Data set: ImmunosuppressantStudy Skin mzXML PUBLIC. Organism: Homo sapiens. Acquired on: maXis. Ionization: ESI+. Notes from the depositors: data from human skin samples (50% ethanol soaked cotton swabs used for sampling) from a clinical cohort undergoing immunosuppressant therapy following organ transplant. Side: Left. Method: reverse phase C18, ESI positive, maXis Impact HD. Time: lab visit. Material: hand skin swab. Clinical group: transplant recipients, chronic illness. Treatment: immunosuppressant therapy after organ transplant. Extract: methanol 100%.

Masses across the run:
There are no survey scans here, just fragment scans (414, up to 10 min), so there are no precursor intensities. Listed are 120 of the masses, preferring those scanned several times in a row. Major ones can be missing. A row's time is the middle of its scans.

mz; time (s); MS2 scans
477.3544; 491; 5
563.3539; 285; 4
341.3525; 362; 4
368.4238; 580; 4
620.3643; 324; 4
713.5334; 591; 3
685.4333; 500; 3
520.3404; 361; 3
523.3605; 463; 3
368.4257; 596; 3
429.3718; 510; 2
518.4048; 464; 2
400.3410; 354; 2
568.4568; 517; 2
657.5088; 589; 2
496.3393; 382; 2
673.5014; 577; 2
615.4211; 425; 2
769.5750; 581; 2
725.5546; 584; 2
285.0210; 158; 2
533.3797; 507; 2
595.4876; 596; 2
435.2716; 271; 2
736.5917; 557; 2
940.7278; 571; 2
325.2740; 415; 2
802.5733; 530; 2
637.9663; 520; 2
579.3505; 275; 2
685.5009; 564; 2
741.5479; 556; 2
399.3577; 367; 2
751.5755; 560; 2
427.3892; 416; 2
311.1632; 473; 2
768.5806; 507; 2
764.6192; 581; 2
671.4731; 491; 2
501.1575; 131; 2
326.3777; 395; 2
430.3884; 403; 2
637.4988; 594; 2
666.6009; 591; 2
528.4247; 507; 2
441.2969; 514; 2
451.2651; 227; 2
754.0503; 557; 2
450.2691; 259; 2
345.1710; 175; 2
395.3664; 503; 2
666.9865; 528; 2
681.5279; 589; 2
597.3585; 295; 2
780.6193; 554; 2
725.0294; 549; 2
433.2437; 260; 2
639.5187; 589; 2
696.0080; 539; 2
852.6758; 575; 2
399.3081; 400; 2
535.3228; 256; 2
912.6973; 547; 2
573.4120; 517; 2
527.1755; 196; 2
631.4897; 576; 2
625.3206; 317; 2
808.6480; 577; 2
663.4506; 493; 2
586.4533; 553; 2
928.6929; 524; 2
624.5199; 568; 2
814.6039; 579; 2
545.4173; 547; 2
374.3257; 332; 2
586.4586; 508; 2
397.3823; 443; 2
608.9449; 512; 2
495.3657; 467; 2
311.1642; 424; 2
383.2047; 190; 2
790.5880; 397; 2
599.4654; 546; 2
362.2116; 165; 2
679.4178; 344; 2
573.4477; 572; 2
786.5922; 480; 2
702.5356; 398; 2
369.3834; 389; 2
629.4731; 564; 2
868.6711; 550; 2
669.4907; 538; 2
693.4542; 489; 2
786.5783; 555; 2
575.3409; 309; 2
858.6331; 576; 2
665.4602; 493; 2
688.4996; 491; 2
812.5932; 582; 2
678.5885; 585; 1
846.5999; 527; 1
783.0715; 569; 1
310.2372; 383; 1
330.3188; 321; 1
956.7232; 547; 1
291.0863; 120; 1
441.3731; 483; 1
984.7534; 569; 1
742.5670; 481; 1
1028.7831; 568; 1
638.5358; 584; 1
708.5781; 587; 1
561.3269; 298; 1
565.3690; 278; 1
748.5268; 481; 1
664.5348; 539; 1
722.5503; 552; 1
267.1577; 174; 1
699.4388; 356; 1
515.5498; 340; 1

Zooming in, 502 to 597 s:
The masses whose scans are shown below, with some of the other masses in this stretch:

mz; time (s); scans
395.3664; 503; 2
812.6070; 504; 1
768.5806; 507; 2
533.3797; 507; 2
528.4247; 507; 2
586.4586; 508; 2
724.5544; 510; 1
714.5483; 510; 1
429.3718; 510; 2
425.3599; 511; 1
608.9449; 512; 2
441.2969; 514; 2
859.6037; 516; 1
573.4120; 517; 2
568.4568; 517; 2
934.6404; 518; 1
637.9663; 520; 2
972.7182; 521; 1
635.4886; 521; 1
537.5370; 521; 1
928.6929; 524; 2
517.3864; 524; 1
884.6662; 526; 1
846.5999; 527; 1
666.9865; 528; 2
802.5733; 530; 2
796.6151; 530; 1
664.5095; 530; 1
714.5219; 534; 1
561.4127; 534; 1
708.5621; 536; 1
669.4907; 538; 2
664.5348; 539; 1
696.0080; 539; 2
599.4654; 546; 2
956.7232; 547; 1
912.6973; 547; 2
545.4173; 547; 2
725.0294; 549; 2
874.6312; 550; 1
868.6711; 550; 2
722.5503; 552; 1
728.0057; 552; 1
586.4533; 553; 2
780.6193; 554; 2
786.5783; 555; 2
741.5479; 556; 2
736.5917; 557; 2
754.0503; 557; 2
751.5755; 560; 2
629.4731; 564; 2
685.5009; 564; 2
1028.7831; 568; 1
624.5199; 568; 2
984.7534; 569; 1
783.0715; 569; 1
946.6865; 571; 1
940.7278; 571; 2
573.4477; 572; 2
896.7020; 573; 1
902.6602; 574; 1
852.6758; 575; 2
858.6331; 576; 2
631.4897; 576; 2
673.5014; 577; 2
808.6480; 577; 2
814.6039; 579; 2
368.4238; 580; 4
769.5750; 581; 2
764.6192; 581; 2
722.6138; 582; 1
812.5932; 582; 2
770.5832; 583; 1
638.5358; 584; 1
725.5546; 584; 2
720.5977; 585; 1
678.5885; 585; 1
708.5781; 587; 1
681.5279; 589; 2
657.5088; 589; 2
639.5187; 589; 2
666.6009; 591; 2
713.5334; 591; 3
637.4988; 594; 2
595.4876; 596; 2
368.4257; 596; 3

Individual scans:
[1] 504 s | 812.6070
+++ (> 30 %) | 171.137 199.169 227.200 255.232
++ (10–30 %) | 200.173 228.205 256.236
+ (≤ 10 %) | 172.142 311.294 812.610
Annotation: Likely formula C42H82O13 ([M+NH4]+, ion C42H86NO13+).
Structure candidates for C42H82O13 [M+NH4]+, most likely first:
  CCCCCCCCCCCC(=O)OCCOCCOCCOCCOCCOCCOCCOCCOCCOCCOC(=O)CCCCCCCCC: 32%
  CCCCCCCCCCCCCC(=O)OCCOCCOCCOCCOCCOCCOCCOCCOCCOCCOC(=O)CCCCCCC (in silico): 9%
  other: 59%
Peaks:
  171.137 C10H19O2+
  199.169 C12H23O2+
  227.200 C14H27O2+
  255.232 C16H31O2+
  311.294 C20H39O2+
  812.610 precursor

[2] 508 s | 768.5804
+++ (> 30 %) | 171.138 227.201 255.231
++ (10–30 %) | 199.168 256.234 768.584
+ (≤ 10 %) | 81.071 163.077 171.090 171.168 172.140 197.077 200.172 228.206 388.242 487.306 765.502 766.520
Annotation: Likely formula C40H78O12 ([M+NH4]+, ion C40H82NO12+).
Structure candidates for C40H78O12 [M+NH4]+, most likely first:
  CCCCCCCCCCCCCC(=O)OCCOCCOCCOCCOCCOCCOCCOCCOCCOC(=O)CCCCCCC (in silico): 22%
  other: 78%
Peaks:
  171.138 C10H19O2+
  199.168 C12H23O2+
  227.201 C14H27O2+
  255.231 C16H31O2+
  768.584 precursor

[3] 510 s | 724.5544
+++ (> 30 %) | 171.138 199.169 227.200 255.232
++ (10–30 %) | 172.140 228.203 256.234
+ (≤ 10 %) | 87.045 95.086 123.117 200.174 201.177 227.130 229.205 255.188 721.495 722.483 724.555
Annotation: Likely formula C38H74O11 ([M+NH4]+, ion C38H78NO11+). Class: Glycerolipids.
Structure candidates for C38H74O11 [M+NH4]+, most likely first:
  CCCCCCCCCCCC(=O)OCCOCCOCCOCCOCCOCCOCCOCCOC(=O)CCCCCCCCC: 48%
  CCCCCCCCCCCCCC(=O)OCCOCCOCCOCCOCCOCCOCCOCCOC(=O)CCCCCCC (in silico): 6%
  other: 46%
Peaks:
  87.045 C4H7O2+
  123.117 C9H15+
  171.138 C10H19O2+
  199.169 C12H23O2+
  227.200 C14H27O2+
  255.232 C16H31O2+
  724.555 precursor

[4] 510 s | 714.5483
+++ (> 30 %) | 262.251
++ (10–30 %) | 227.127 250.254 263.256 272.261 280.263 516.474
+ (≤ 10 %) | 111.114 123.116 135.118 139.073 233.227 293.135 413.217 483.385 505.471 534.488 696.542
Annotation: Probably HexCer 34:2;O3, C40H75NO9, as [M+H]+.
Peaks:
  123.116 C9H15+
  227.127 C12H19O4+
  233.227 C17H29+
  250.254 C17H32N+
  262.251 C18H32N+
  280.263 C18H34NO+
  534.488 C34H64NO3+
  696.542 C40H74NO8+ loss of H2O

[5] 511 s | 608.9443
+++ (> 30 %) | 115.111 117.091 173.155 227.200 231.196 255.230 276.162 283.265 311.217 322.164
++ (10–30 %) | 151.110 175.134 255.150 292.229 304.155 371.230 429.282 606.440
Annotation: Small ions: 173.155 C10H21O2+, 117.091 C6H13O2+. No confident formula. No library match.

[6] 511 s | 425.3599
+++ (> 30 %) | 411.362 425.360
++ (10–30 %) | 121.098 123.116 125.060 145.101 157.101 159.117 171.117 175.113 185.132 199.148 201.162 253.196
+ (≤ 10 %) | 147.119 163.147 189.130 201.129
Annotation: Tentative composition C24H50NaO4+. Another ion of the same compound would help confirm this.

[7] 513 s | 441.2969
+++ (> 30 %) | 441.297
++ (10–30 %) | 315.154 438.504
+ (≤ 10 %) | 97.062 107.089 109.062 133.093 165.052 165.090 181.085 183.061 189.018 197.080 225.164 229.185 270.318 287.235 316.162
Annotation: Likely formula C26H42O4 ([M+Na]+, ion C26H42NaO4+).

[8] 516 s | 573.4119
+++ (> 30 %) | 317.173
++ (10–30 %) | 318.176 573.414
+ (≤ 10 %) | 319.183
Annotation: Likely formula C33H58O6 ([M+Na]+, ion C33H58NaO6+).
Peaks:
  317.173 C17H26NaO4+
  573.414 precursor

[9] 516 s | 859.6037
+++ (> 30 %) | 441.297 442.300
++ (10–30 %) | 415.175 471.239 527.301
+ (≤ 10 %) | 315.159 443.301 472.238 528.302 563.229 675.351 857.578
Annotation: Comes out with scan 7, and together they fit one molecule, C26H42O4, as [M+Na]+ there and [2M+Na]+ here. That would make the ion C52H84NaO8+.
Peaks:
  441.297 C26H42NaO4+
  471.239 C27H35O7+

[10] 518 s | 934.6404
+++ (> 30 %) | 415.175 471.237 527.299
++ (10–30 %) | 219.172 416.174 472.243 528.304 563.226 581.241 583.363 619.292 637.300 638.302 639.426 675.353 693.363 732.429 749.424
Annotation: Likely CC(C)(C)c1cc(CCC(=O)OCC(CO)(COC(=O)CCc2cc(C(C)(C)C)c(O)c(C(C)(C)C)c2)COC(=O)CCc2cc(C(C)(C)C)c(O)c(C(C)(C)C)c2)cc(C(C)(C)C)c1O (C56H84O10, [M+NH4]+). This scan alone may not settle the call.
Structure candidates for C56H84O10 [M+NH4]+, most likely first:
  CC(C)(C)c1cc(CCC(=O)OCC(CO)(COC(=O)CCc2cc(C(C)(C)C)c(O)c(C(C)(C)C)c2)COC(=O)CCc2cc(C(C)(C)C)c(O)c(C(C)(C)C)c2)cc(C(C)(C)C)c1O: 70%
  other: 30%
Peaks:
  415.175 C23H27O7+
  471.237 C27H35O7+
  527.299 C31H43O7+
  581.241 C32H37O10+
  583.363 C35H51O7+
  637.300 C36H45O10+
  639.426 C39H59O7+
  693.363 C40H53O10+
  749.424 C44H61O10+

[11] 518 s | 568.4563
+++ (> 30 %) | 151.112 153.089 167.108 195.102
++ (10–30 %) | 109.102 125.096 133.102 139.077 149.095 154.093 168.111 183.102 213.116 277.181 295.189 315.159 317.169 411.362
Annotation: Comes out with scan 8, and together they fit one molecule, C33H58O6, as [M+Na]+ there and [M+NH4]+ here. So this ion is probably C33H62NO6+.

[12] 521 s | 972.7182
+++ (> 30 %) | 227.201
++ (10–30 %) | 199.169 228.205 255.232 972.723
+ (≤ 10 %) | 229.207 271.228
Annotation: Likely formula C50H98O16 ([M+NH4]+, ion C50H102NO16+). Class: Glycerolipids.
Peaks:
  199.169 C12H23O2+
  227.201 C14H27O2+
  255.232 C16H31O2+
  972.723 precursor

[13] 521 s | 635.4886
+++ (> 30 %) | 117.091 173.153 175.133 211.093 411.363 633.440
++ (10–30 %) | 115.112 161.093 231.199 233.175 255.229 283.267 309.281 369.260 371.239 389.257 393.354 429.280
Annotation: Tentative composition C38H67O7+. This scan alone may not settle the call.

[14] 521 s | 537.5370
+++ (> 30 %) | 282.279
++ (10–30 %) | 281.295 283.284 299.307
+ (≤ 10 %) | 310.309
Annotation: [M+H]+ of C34H68N2O2; a weak lead is N-[2-(hexadecanoylamino)ethyl]hexadecanamide, CCCCCCCCCCCCCCCC(=O)NCCNC(=O)CCCCCCCCCCCCCCC or something close to it. Class: Fatty Acyls.
Peaks:
  281.295 C18H37N2+
  282.279 C18H36NO+
  299.307 C18H39N2O+

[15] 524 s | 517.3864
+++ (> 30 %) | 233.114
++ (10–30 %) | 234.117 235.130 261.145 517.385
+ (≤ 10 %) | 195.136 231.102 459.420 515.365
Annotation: Likely formula C30H54O5 ([M+Na]+, ion C30H54NaO5+).
Peaks:
  195.136 C10H20NaO2+
  233.114 C12H18NaO3+
  235.130 C12H20NaO3+
  261.145 C14H22NaO3+
  517.385 precursor

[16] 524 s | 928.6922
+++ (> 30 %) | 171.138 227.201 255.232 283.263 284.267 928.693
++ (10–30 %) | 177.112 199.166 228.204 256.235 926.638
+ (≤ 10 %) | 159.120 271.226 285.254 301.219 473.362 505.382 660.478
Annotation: Likely formula C48H94O15 ([M+NH4]+, ion C48H98NO15+). Class: Glycerolipids. This scan alone may not settle the call.
Structure candidates for C48H94O15 [M+NH4]+, most likely first:
  CCCCCCCCCCCC(=O)OCCOCCOCCOCCOCCOCCOCCOCCOCCOCCOCCOCCOC(=O)CCCCCCCCCCC: 43%
  CCCCCCCCCCCCCC(=O)OCCOCCOCCOCCOCCOCCOCCOCCOCCOCCOCCOCCOC(=O)CCCCCCCCC (in silico): 4%
  other: 53%
Peaks:
  171.138 C10H19O2+
  177.112 C8H17O4+
  227.201 C14H27O2+
  255.232 C16H31O2+
  271.226 C16H31O3+
  283.263 C18H35O2+
  473.362 C30H49O4+
  505.382 C38H49+
  928.693 precursor

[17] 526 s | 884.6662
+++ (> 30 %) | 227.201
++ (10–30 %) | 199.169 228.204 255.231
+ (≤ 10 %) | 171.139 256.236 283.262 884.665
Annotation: Likely formula C46H90O14 ([M+NH4]+, ion C46H94NO14+).
Peaks:
  171.139 C10H19O2+
  199.169 C12H23O2+
  227.201 C14H27O2+
  255.231 C16H31O2+
  283.262 C18H35O2+
  884.665 precursor

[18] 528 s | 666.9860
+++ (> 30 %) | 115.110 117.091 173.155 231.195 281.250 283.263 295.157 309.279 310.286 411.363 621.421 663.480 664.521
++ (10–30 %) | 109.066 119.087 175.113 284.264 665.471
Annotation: Small ions: 119.087 C9H11+, 117.091 C6H13O2+, 109.066 C7H9O+. No confident formula. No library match.

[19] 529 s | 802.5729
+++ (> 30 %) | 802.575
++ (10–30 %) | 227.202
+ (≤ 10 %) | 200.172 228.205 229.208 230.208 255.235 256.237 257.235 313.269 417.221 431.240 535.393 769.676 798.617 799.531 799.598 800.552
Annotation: Tentative composition C42H82NaO12+. The selected precursor is its M+1 isotope peak.

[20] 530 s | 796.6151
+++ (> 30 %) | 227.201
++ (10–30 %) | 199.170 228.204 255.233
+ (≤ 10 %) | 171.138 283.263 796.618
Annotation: [M+NH4]+ of C42H82O12; a weak lead is CCCCCCCCCCCC(=O)OCCOCCOCCOCCOCCOCCOCCOCCOCCOC(=O)CCCCCCCCCCC or something close to it.
Peaks:
  171.138 C10H19O2+
  199.170 C12H23O2+
  227.201 C14H27O2+
  255.233 C16H31O2+
  283.263 C18H35O2+
  796.618 precursor

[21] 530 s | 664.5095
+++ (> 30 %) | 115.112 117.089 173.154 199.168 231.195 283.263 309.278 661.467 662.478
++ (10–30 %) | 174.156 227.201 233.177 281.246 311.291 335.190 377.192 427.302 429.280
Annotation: Small ions: 173.154 C10H21O2+, 115.112 C7H15O+. No confident formula. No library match.

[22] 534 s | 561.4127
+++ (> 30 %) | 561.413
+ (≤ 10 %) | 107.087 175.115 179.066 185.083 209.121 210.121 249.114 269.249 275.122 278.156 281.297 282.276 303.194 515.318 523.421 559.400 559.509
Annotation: Tentative composition C32H58NaO6+. Another ion of the same compound would help confirm this.

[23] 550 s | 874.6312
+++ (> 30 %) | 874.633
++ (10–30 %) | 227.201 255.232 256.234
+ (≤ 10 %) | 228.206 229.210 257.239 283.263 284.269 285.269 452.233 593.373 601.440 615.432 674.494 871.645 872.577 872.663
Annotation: No confident formula. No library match.

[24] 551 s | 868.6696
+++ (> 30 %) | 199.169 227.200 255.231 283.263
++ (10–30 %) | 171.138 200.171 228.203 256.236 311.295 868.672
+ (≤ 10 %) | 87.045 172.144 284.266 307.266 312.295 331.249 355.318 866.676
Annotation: Likely formula C46H90O13 ([M+NH4]+, ion C46H94NO13+). Class: Glycerolipids. This scan alone may not settle the call.
Structure candidates for C46H90O13 [M+NH4]+, most likely first:
  CCCCCCCCCCCCCC(=O)OCCOCCOCCOCCOCCOCCOCCOCCOCCOCCOC(=O)CCCCCCCCCCC (in silico): 18%
  other: 82%
Peaks:
  171.138 C10H19O2+
  199.169 C12H23O2+
  227.200 C14H27O2+
  255.231 C16H31O2+
  283.263 C18H35O2+
  311.295 C20H39O2+
  331.249 C18H35O5+
  868.672 precursor

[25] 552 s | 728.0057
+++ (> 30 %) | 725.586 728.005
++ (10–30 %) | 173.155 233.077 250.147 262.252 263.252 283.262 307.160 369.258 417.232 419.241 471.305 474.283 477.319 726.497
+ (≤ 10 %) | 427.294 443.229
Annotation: Small ions: 173.155 C10H21O2+. No confident formula. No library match.

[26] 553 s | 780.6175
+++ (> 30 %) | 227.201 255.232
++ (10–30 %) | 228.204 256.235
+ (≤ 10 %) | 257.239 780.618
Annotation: Likely formula C42H82O11 ([M+NH4]+, ion C42H86NO11+). Class: Glycerolipids.
Structure candidates for C42H82O11 [M+NH4]+, most likely first:
  CCCCCCCCCCCCCC(=O)OCCOCCOCCOCCOCCOCCOCCOCCOC(=O)CCCCCCCCCCC (in silico): 21%
  other: 79%
Peaks:
  227.201 C14H27O2+
  255.232 C16H31O2+
  780.618 precursor

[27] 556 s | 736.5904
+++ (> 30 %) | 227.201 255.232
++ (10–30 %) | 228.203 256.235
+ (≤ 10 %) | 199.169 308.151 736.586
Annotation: Likely formula C40H78O10 ([M+NH4]+, ion C40H82NO10+). Class: Glycerolipids.
Structure candidates for C40H78O10 [M+NH4]+, most likely first:
  CCCCCCCCCCCCCC(=O)OCCOCCOCCOCCOCCOCCOCCOC(=O)CCCCCCCCCCC (in silico): 19%
  other: 81%
Peaks:
  227.201 C14H27O2+
  255.232 C16H31O2+
  736.586 precursor

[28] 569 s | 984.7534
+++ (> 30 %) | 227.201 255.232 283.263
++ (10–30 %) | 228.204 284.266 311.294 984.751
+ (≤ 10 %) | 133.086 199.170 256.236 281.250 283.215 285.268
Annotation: [M+NH4]+ of C52H102O15; a weak lead is CCCCCCCCCCCCCCCC(=O)OCCOCCOCCOCCOCCOCCOCCOCCOCCOCCOCCOCCOC(=O)CCCCCCCCCCC or something close to it. Class: Glycerolipids.
Peaks:
  199.170 C12H23O2+
  227.201 C14H27O2+
  255.232 C16H31O2+
  283.263 C18H35O2+
  311.294 C20H39O2+
  984.751 precursor

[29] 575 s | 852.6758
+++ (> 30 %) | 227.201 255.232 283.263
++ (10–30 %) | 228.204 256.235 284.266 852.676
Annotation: Likely formula C46H90O12 ([M+NH4]+, ion C46H94NO12+). Class: Glycerolipids.
Structure candidates for C46H90O12 [M+NH4]+, most likely first:
  CCCCCCCCCCCCCCCC(=O)OCCOCCOCCOCCOCCOCCOCCOCCOCCOC(=O)CCCCCCCCCCC: 48%
  CCCCCCCCCCCCCC(=O)OCCOCCOCCOCCOCCOCCOCCOCCOCCOC(=O)CCCCCCCCCCCCC (in silico): 6%
  other: 46%
Peaks:
  227.201 C14H27O2+
  255.232 C16H31O2+
  283.263 C18H35O2+
  852.676 precursor

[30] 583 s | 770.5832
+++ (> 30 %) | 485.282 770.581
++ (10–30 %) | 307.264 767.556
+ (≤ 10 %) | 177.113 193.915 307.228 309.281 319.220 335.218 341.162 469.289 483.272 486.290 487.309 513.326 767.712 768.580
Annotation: No confident formula. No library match.

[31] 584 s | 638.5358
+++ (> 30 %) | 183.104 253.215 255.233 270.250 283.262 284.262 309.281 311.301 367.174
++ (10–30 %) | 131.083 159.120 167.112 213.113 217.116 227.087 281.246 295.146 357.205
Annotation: Tentative composition C38H72NO6+.

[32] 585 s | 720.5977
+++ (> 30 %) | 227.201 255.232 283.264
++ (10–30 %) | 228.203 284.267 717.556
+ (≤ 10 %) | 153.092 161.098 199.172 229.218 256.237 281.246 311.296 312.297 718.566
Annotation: [M+NH4]+ of C40H78O9; probably CCCCCCCCCCCCCCCC(=O)OCCOCCOCCOCCOCCOCCOC(=O)CCCCCCCCCCC or a near isomer.
Peaks:
  153.092 C9H13O2+
  227.201 C14H27O2+
  255.232 C16H31O2+
  281.246 C18H33O2+
  283.264 C18H35O2+
  311.296 C20H39O2+

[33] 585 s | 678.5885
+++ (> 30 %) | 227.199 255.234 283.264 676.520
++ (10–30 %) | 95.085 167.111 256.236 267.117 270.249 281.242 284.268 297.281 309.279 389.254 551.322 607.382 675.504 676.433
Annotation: Small ions: 95.085 C7H11+. No confident formula. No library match.

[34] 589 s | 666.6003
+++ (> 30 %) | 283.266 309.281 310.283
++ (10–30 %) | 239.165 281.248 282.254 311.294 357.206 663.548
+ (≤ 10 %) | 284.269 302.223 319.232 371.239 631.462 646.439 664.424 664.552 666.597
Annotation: Tentative composition C41H80NO5+.

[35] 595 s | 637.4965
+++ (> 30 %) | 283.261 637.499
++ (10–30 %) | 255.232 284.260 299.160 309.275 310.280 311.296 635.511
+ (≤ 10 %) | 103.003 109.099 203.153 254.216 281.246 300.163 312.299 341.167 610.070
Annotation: Small ions: 103.003 C3H3O4+. No confident formula. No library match.

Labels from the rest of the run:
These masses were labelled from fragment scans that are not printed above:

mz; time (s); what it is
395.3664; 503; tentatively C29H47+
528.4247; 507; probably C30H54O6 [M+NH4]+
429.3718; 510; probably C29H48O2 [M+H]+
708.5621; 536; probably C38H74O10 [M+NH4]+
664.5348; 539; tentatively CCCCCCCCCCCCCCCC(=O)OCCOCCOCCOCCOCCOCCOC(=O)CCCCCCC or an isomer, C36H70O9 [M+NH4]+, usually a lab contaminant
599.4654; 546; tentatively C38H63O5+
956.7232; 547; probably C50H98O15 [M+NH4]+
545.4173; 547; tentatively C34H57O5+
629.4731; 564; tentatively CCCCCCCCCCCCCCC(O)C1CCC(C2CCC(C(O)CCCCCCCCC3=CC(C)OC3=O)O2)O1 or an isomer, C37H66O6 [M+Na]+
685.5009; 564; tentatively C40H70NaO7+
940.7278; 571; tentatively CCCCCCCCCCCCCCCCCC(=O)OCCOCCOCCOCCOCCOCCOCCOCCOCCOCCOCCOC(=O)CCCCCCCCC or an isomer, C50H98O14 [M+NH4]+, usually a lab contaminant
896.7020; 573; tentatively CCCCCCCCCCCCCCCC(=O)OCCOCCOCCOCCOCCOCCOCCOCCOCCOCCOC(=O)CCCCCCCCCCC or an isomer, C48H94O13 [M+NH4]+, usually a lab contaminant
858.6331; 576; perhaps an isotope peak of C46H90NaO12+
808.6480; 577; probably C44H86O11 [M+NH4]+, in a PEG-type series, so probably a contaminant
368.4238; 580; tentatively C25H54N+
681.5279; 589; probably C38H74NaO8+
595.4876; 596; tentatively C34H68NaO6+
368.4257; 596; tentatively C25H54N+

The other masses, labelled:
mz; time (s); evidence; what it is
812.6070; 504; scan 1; probably C42H82O13 [M+NH4]+
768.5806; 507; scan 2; probably C40H78O12 [M+NH4]+
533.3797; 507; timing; probably [M+Na]+ of the molecule that gives 528.4247 (C30H54O6)
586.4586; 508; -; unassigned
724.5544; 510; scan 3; probably C38H74O11 [M+NH4]+
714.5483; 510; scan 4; likely HexCer 34:2;O3, C40H75NO9 [M+H]+
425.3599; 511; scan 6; tentatively C24H50NaO4+
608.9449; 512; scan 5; unassigned
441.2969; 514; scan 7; probably C26H42O4 [M+Na]+
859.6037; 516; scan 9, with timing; probably [2M+Na]+ of the molecule that gives 441.2969 (C26H42O4)
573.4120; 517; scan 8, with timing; probably [M+Na]+ of the molecule that gives 568.4568 (C33H58O6)
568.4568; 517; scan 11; probably C33H58O6 [M+NH4]+
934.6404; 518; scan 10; likely CC(C)(C)c1cc(CCC(=O)OCC(CO)(COC(=O)CCc2cc(C(C)(C)C)c(O)c(C(C)(C)C)c2)COC(=O)CCc2cc(C(C)(C)C)c(O)c(C(C)(C)C)c2)cc(C(C)(C)C)c1O, C56H84O10 [M+NH4]+, usually a lab contaminant
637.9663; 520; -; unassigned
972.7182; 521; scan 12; probably C50H98O16 [M+NH4]+
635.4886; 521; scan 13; tentatively C38H67O7+
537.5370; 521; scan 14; tentatively N-[2-(hexadecanoylamino)ethyl]hexadecanamide or an isomer, C34H68N2O2 [M+H]+, usually a lab contaminant
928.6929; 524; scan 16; probably C48H94O15 [M+NH4]+
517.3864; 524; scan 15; probably C30H54O5 [M+Na]+
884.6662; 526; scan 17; probably C46H90O14 [M+NH4]+
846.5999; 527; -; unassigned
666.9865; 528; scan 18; unassigned
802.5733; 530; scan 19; perhaps an isotope peak of C42H82NaO12+
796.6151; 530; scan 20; tentatively CCCCCCCCCCCC(=O)OCCOCCOCCOCCOCCOCCOCCOCCOCCOC(=O)CCCCCCCCCCC or an isomer, C42H82O12 [M+NH4]+, usually a lab contaminant
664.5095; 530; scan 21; unassigned
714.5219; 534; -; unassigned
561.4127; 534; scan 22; tentatively C32H58NaO6+
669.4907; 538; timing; probably [M+Na]+ of the molecule that gives 664.5348 (C36H70O9), usually a lab contaminant
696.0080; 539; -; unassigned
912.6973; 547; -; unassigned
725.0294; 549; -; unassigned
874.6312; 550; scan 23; unassigned
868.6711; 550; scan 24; probably C46H90O13 [M+NH4]+
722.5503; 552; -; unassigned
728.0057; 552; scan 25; unassigned
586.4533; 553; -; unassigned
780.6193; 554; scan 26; probably C42H82O11 [M+NH4]+
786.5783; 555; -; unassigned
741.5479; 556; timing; probably [M+Na]+ of the molecule that gives 736.5917 (C40H78O10)
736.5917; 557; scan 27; probably C40H78O10 [M+NH4]+
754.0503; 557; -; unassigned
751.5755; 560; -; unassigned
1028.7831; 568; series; probably an ethoxylated polymer, in a series with steps of C2H4O
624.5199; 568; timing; probably [M+NH4]+ of the molecule that gives 629.4731 (C37H66O6)
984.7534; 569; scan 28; tentatively CCCCCCCCCCCCCCCC(=O)OCCOCCOCCOCCOCCOCCOCCOCCOCCOCCOCCOCCOC(=O)CCCCCCCCCCC or an isomer, C52H102O15 [M+NH4]+, usually a lab contaminant
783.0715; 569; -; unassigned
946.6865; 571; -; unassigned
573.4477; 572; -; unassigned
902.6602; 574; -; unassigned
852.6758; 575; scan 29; probably C46H90O12 [M+NH4]+, in a PEG-type series, so probably a contaminant
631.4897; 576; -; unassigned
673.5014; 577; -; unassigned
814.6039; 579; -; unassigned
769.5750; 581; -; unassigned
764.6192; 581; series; probably an ethoxylated polymer, in a series with steps of C2H4O
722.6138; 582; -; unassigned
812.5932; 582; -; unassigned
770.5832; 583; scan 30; unassigned
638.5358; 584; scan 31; tentatively C38H72NO6+
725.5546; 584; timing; probably [M+Na]+ of the molecule that gives 720.5977 (C40H78O9), usually a lab contaminant
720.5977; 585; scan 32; likely CCCCCCCCCCCCCCCC(=O)OCCOCCOCCOCCOCCOCCOC(=O)CCCCCCCCCCC or an isomer, C40H78O9 [M+NH4]+, usually a lab contaminant
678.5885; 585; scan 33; unassigned
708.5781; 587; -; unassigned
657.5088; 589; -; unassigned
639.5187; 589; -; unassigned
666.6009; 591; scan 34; tentatively C41H80NO5+
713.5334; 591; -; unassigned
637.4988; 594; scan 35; unassigned

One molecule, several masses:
- At 507 s, 2 masses probably come from one molecule, C30H54O6: 528.4247 [M+NH4]+ and 533.3797 [M+Na]+.
- At 514 s, 2 masses probably come from one molecule, C26H42O4: 441.2969 [M+Na]+ and 859.6037 [2M+Na]+.
- At 517 s, 2 masses probably come from one molecule, C33H58O6: 568.4568 [M+NH4]+ and 573.4120 [M+Na]+.
- At 539 s, 2 masses probably come from one molecule, tentatively CCCCCCCCCCCCCCCC(=O)OCCOCCOCCOCCOCCOCCOC(=O)CCCCCCC or an isomer (C36H70O9), usually a lab contaminant: 664.5348 [M+NH4]+ and 669.4907 [M+Na]+.
- At 557 s, 2 masses probably come from one molecule, C40H78O10: 736.5917 [M+NH4]+ and 741.5479 [M+Na]+.
- At 564 s, 2 masses probably come from one molecule, tentatively CCCCCCCCCCCCCCC(O)C1CCC(C2CCC(C(O)CCCCCCCCC3=CC(C)OC3=O)O2)O1 or an isomer (C37H66O6): 629.4731 [M+Na]+ and 624.5199 [M+NH4]+.
- At 585 s, 2 masses probably come from one molecule, likely CCCCCCCCCCCCCCCC(=O)OCCOCCOCCOCCOCCOCCOC(=O)CCCCCCCCCCC or an isomer (C40H78O9), usually a lab contaminant: 720.5977 [M+NH4]+ and 725.5546 [M+Na]+.